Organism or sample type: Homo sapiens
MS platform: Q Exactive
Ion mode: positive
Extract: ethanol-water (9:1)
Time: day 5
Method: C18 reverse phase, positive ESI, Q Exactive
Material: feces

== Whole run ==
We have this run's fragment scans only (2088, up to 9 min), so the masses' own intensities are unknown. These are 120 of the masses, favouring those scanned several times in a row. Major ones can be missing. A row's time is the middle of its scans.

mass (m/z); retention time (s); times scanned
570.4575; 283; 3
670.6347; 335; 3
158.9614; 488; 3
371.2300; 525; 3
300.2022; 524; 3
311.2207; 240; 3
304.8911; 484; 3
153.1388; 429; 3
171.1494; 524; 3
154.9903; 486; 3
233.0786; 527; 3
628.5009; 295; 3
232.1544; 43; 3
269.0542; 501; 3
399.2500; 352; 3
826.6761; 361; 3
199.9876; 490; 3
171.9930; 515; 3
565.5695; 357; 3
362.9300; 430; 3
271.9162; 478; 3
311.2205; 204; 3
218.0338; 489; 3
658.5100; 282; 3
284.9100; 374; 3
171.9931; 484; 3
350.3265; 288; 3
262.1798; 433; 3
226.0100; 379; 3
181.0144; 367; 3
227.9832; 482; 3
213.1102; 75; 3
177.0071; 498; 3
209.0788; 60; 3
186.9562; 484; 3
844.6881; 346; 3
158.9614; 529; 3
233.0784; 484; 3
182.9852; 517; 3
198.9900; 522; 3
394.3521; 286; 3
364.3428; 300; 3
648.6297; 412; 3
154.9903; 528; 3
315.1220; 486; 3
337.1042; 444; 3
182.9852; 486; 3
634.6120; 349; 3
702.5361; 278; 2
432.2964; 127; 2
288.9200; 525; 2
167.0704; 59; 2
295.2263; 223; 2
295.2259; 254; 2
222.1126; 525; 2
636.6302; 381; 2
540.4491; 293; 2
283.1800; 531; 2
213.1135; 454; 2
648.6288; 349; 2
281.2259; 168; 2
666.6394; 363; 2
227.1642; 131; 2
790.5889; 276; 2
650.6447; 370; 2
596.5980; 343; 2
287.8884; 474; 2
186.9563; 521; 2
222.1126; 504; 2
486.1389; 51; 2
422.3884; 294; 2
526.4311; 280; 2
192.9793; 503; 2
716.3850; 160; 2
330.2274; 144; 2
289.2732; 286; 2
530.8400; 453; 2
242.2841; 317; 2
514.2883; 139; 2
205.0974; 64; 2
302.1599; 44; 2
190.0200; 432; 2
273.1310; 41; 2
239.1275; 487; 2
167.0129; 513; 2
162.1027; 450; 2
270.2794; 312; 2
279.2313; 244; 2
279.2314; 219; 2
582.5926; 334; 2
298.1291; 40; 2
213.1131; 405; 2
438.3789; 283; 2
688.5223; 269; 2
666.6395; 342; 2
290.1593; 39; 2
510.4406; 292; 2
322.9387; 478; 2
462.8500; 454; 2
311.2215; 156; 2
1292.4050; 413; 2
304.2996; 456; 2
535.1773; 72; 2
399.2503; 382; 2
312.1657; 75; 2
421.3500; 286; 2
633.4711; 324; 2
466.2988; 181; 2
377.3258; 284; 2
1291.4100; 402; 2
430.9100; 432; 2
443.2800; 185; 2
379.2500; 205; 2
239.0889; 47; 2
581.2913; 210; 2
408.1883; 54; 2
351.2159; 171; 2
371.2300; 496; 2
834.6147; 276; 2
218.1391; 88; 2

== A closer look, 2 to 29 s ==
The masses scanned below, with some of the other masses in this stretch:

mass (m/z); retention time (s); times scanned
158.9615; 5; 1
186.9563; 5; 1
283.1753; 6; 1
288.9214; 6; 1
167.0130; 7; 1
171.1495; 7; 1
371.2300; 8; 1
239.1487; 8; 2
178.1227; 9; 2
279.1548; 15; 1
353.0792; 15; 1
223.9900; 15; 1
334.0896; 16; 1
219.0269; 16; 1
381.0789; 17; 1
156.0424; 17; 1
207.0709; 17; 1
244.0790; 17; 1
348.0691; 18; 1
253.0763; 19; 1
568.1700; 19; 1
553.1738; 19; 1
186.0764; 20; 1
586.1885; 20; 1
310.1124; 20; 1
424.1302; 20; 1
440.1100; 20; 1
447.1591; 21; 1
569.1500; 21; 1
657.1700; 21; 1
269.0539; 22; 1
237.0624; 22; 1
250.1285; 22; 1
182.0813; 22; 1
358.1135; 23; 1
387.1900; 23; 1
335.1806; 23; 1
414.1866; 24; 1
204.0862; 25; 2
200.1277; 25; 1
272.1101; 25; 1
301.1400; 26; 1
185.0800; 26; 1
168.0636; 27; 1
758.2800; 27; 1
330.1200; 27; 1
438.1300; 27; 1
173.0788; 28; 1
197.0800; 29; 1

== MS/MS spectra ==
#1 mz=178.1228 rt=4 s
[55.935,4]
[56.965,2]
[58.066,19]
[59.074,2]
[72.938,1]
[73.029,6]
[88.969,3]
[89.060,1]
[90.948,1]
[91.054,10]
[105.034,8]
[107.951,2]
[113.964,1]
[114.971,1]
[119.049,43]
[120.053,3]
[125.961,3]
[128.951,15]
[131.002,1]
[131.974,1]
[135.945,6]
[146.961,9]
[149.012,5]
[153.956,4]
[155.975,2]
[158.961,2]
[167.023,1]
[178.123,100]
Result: Losses from the precursor: C3H9N to 119.049. Likely formula C11H16NO ([M]+, ion C11H16NO+).
Ranked candidates for C11H16NO [M]+: trimethyl(phenacyl)azanium, C[N+](C)(C)CC(=O)c1ccccc1, p=52% | not listed, p=48%

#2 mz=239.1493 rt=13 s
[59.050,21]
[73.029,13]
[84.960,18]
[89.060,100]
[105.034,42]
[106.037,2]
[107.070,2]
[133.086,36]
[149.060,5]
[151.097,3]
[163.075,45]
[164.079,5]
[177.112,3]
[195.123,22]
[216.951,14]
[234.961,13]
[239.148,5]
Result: Fragments: 195.123 C8H19O5+, 133.086 C6H13O3+, 105.034 C7H5O+, 89.060 C4H9O2+. Tentatively pentaethylene glycol, OCCOCCOCCOCCOCCO or a related isomer (C10H22O6, [M+H]+). Likely class: Organooxygen compounds.
Ranked candidates for C10H22O6 [M+H]+: pentaethylene glycol, OCCOCCOCCOCCOCCO, p=26% | not listed, p=74%

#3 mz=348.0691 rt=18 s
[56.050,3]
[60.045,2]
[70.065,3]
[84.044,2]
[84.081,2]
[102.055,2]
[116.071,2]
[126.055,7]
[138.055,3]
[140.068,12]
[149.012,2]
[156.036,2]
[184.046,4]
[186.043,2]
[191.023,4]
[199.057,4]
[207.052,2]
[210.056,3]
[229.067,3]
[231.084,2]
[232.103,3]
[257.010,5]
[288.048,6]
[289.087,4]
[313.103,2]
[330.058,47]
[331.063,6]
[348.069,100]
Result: Losses from the precursor: H2O to 330.058, C2H4O2 to 288.048. [M+H]+ of C10H14N5O7P; probably adenosine 5'-monophosphate, Nc1ncnc2c1ncn2C1OC(COP(=O)(O)O)C(O)C1O or a near isomer. This scan alone may not settle the call.
Ranked candidates for C10H14N5O7P [M+H]+: adenosine 5'-monophosphate, Nc1ncnc2c1ncn2C1OC(COP(=O)(O)O)C(O)C1O, p=33% | 2'-Adenylic acid, Nc1ncnc2c1ncn2C1OC(CO)C(O)C1OP(=O)(O)O, p=11% | 3'-AMP, Nc1ncnc2c1ncn2C1OC(CO)C(OP(=O)(O)O)C1O, p=10% | not listed, p=46%

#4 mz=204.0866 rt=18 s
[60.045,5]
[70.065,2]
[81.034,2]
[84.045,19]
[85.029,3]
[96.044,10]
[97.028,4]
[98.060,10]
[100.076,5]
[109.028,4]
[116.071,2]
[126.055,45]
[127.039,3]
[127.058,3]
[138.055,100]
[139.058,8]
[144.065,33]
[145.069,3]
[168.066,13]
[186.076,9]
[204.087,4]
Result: Fragments: 144.065 C6H10NO3+, 138.055 C7H8NO2+, 126.055 C6H8NO2+. Composition C8H14NO5+; not identified further. Likely class: Organooxygen compounds.

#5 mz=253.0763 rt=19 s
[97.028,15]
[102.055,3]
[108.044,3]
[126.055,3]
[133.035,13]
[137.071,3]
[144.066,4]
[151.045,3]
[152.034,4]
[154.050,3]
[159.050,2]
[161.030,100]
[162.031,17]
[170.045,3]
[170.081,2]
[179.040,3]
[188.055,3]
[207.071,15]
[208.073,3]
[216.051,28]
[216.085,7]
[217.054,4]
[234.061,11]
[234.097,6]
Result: Losses from the precursor: CH2O2 to 207.071. Formula candidates: C10H13N4O2S+ 0.11. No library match.

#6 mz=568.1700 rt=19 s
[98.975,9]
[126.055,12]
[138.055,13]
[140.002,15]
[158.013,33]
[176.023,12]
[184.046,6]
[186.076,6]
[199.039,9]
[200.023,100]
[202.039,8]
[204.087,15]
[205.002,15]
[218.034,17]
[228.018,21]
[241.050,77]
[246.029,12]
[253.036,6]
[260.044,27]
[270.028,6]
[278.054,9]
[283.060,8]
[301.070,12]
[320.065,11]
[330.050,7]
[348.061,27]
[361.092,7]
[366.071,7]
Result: Formula candidates: C22H36NO12P2+ 0.38. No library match.

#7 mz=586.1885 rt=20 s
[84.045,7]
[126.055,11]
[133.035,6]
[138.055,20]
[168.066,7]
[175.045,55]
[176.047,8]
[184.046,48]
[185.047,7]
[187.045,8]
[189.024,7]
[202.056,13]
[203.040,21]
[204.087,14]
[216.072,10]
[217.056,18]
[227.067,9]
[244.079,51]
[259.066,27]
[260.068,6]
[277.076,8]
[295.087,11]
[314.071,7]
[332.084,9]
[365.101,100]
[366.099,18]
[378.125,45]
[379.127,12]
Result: Best ion formula, uncertain: C27H33NNaO12+. This scan alone may not settle the call.

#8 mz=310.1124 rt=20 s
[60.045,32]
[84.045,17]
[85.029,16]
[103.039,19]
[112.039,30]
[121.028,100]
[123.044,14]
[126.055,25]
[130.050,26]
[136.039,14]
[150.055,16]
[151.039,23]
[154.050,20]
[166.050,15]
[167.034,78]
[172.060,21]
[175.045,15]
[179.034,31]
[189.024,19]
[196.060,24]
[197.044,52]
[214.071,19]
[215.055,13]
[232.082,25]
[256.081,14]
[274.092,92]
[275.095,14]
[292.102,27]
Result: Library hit: N-acetylneuraminate; C11H19NO9; [M+H]+; CC(=O)NC1C(O)CC(O)(C(=O)O)OC1C(O)C(O)CO. Could also be Aceneuramic acid (CC(=O)NC(C(O)CC(=O)C(=O)O)C(O)C(O)C(O)CO).

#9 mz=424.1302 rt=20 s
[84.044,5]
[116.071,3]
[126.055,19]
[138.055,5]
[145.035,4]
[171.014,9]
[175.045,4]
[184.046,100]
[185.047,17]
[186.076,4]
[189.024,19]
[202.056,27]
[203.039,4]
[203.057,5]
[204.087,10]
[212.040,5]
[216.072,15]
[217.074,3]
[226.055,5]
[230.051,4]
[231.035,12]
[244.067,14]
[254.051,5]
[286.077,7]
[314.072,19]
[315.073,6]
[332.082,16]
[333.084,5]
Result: Losses from the precursor: C6H12O6 to 244.067. Formula candidates: C16H26NO10S+ 0.19. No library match.

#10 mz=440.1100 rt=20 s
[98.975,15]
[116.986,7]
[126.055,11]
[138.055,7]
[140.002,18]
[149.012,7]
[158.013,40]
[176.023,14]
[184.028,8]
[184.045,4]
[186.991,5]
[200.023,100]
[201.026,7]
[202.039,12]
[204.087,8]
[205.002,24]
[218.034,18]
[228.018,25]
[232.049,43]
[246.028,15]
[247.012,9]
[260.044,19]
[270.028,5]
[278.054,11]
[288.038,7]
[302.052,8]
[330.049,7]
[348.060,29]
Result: Likely metal adduct ion.

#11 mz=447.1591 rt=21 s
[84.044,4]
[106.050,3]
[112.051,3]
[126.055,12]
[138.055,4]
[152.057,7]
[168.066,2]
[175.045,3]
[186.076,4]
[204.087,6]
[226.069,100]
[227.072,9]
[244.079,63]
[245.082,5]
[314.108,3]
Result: Losses from the precursor: C8H13NO5 to 244.079. Best ion formula, uncertain: C16H28N2NaO11+. Another ion of the same compound would help confirm this.

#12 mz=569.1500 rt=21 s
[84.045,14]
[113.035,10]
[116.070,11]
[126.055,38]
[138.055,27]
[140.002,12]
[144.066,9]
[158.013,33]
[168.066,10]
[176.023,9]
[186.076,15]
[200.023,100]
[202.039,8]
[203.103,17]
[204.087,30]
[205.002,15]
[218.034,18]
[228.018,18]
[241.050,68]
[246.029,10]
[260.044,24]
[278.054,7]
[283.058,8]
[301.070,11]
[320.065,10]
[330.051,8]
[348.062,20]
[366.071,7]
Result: Low-mass fragments fit 144.066 C6H10NO3+, 116.070 C5H10NO2+, 84.045 C4H6NO+. No formula scored well. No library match.

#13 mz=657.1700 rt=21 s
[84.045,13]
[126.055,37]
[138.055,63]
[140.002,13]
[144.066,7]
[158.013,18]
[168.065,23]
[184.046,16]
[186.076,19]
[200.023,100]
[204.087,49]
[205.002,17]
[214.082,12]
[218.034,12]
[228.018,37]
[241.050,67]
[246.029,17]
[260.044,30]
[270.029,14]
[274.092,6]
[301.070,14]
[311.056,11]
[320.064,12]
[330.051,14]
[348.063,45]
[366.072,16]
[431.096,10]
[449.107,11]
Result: Elutes with scan 8, and the two masses fit one molecule, C11H19NO9, as [M+H]+ there and [2M+K]+ here. From this scan alone: Low-mass fragments fit 144.066 C6H10NO3+, 84.045 C4H6NO+. No formula scored well. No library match.

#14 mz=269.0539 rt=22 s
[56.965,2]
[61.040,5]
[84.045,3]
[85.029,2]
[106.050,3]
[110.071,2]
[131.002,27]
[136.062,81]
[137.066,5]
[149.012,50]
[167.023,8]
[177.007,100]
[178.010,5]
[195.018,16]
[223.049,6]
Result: Formula candidates: C12H10N2NaO4+ 0.08. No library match.

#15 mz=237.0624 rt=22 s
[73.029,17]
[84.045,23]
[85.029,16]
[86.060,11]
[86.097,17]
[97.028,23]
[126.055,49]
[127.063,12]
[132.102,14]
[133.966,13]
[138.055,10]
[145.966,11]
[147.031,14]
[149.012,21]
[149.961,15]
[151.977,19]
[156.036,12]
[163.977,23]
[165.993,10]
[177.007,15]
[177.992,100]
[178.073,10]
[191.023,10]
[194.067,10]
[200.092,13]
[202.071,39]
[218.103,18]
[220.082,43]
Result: Low-mass fragments fit 86.097 C5H12N+, 86.060 C4H8NO+, 85.029 C4H5O2+, 84.045 C4H6NO+, 73.029 C3H5O2+. Commonly read as 86.097 (leucine or isoleucine immonium), 84.045 (glutamate or glutamine fragment), though other structures fit. No formula scored well. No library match.

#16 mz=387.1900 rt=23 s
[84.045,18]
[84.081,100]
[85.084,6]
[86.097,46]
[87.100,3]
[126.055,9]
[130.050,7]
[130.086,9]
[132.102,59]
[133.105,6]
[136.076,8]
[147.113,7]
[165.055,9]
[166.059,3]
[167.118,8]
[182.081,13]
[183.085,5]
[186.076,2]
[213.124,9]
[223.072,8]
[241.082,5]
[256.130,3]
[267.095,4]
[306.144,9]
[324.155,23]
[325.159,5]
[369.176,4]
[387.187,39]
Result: Assigned ions: 324.155 C15H22N3O5+, 132.102 C6H14NO2+, 86.097 C5H12N+, 84.081 C5H10N+. Best ion formula, uncertain: C16H27N4O7+.

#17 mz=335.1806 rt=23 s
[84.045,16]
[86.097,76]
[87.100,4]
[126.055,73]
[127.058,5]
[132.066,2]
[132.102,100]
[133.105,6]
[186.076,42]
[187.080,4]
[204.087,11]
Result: Losses from the precursor: C8H13NO5 to 132.102. Best ion formula, uncertain: C14H27N2O7+.

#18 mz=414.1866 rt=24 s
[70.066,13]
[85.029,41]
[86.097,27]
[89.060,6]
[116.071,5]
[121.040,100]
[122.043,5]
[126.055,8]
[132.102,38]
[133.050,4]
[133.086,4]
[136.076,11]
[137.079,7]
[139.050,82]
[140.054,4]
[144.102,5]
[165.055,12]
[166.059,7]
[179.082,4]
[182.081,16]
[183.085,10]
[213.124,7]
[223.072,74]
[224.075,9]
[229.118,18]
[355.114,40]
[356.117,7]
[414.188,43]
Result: Losses from the precursor: C3H9N to 355.114. Best ion formula, uncertain: C18H28N3O8+.
Ranked candidates for C18H27N3O8 [M+H]+: C[N+](C)(C)CC(CC(=O)[O-])OC(=O)c1cn(C2OC(CO)C(O)C2O)ccc1=N (in silico), p=11% | not listed, p=89%

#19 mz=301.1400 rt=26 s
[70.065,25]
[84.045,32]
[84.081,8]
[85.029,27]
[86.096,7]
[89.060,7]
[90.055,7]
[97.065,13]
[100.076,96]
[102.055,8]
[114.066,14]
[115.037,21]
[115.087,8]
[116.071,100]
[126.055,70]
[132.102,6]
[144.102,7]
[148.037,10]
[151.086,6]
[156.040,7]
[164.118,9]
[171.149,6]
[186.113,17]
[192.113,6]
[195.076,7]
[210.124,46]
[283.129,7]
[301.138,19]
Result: Formula candidates: C13H21N2O6+ 0.86. If right, neutral C13H20N2O6, [M+H]+. Assuming C13H21N2O6+: fragments: 126.055 C6H8NO2+, 116.071 C5H10NO2+, 100.076 C5H10NO+, 85.029 C4H5O2+, 84.045 C4H6NO+, 70.065 C4H8N+. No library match.

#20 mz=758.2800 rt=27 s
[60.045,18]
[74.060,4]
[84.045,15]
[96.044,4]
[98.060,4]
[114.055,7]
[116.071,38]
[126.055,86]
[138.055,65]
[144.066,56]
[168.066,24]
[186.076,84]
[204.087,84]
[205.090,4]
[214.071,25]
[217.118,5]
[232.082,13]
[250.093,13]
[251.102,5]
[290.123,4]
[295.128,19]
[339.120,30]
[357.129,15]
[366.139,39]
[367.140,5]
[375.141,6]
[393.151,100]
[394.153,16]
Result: Best ion formula, uncertain: C29H48N3O20+.
Ranked candidates for C29H47N3O20 [M+H]+: CC(=O)NC1C(OC2C(O)C(COC3(C(=O)O)CC(O)C(NC(C)=O)C(C(O)C(O)COC(C)=O)O3)OC(O)C2NC(C)=O)OC(CO)C(O)C1O, p=37% | not listed, p=63%

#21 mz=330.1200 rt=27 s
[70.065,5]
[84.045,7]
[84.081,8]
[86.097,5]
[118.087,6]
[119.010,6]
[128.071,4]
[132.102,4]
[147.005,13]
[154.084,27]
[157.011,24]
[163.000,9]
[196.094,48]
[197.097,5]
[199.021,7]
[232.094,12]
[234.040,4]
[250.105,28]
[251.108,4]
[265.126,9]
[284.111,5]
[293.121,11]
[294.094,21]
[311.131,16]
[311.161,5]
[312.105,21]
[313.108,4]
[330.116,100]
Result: Low-mass fragments fit 118.087 C5H12NO2+, 86.097 C5H12N+, 84.081 C5H10N+, 84.045 C4H6NO+, 70.065 C4H8N+. Commonly read as 84.081 (lysine or pipecolate immonium), though other structures fit. No formula scored well. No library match.

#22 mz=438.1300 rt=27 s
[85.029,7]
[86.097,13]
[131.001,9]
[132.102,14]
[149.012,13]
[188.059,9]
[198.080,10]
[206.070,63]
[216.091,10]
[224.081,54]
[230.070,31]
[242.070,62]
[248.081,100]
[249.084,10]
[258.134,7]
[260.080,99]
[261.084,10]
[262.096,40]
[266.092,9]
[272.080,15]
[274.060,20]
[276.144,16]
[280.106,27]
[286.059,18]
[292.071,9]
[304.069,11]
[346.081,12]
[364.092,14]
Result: Losses from the precursor: C6H8O6 to 262.096. Low-mass fragments fit 86.097 C5H12N+, 85.029 C4H5O2+. Formula candidates: C20H25NO8P+ 0.22; C22H20N3O7+ 0.12. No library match.

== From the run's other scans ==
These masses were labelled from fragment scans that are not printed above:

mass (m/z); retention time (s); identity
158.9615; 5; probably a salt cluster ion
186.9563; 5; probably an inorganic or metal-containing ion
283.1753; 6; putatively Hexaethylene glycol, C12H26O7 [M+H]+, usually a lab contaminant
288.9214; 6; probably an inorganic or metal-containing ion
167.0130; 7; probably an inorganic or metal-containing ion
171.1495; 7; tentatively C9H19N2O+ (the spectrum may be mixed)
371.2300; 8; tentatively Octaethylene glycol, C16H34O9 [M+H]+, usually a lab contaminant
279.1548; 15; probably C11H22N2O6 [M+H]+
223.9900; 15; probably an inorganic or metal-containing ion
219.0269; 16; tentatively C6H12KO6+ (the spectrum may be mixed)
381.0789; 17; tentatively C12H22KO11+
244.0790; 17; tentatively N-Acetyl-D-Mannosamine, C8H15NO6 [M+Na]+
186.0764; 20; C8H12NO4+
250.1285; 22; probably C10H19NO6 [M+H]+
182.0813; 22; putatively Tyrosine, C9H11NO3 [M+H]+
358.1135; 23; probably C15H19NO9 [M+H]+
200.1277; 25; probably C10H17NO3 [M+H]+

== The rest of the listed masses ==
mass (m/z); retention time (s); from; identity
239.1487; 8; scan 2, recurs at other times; tentatively pentaethylene glycol or an isomer, C10H22O6 [M+H]+, usually a lab contaminant (perhaps background, or a peak's tail)
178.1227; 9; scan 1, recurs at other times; probably C11H16NO [M]+ (perhaps background, or a peak's tail)
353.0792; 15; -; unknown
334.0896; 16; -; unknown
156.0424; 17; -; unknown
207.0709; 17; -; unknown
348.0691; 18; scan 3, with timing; likely adenosine 5'-monophosphate or an isomer, C10H14N5O7P [M+H]+, though it may just be [M+K]+ of the molecule that gives 310.1124 (putatively N-acetylneuraminate or an isomer)
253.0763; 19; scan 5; unknown
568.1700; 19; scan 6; unknown
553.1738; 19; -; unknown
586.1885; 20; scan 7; tentatively C27H33NNaO12+
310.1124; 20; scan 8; putatively N-acetylneuraminate or an isomer, C11H19NO9 [M+H]+
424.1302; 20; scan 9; unknown
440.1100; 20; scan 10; probably a metal adduct ion
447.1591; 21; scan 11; tentatively C16H28N2NaO11+
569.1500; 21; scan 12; unknown
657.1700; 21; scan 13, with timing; probably [2M+K]+ of the molecule that gives 310.1124 (putatively N-acetylneuraminate or an isomer)
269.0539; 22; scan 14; unknown
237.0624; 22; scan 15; unknown
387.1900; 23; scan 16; tentatively C16H27N4O7+
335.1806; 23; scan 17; tentatively C14H27N2O7+
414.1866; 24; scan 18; tentatively C18H28N3O8+
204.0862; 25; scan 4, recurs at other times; C8H14NO5+ (perhaps background, or a peak's tail)
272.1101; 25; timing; probably [M+Na]+ of the molecule that gives 250.1285 (C10H19NO6)
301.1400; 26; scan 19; unknown
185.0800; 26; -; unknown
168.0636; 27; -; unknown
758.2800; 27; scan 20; tentatively C29H48N3O20+
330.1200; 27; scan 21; unknown
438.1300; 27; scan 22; unknown
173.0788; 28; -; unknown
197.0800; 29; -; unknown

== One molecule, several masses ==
- At 20 s, 2 masses probably come from one molecule, putatively N-acetylneuraminate or an isomer (C11H19NO9): 310.1124 [M+H]+ and 657.1700 [2M+K]+.
- At 22 s, 2 masses probably come from one molecule, C10H19NO6: 250.1285 [M+H]+ and 272.1101 [M+Na]+.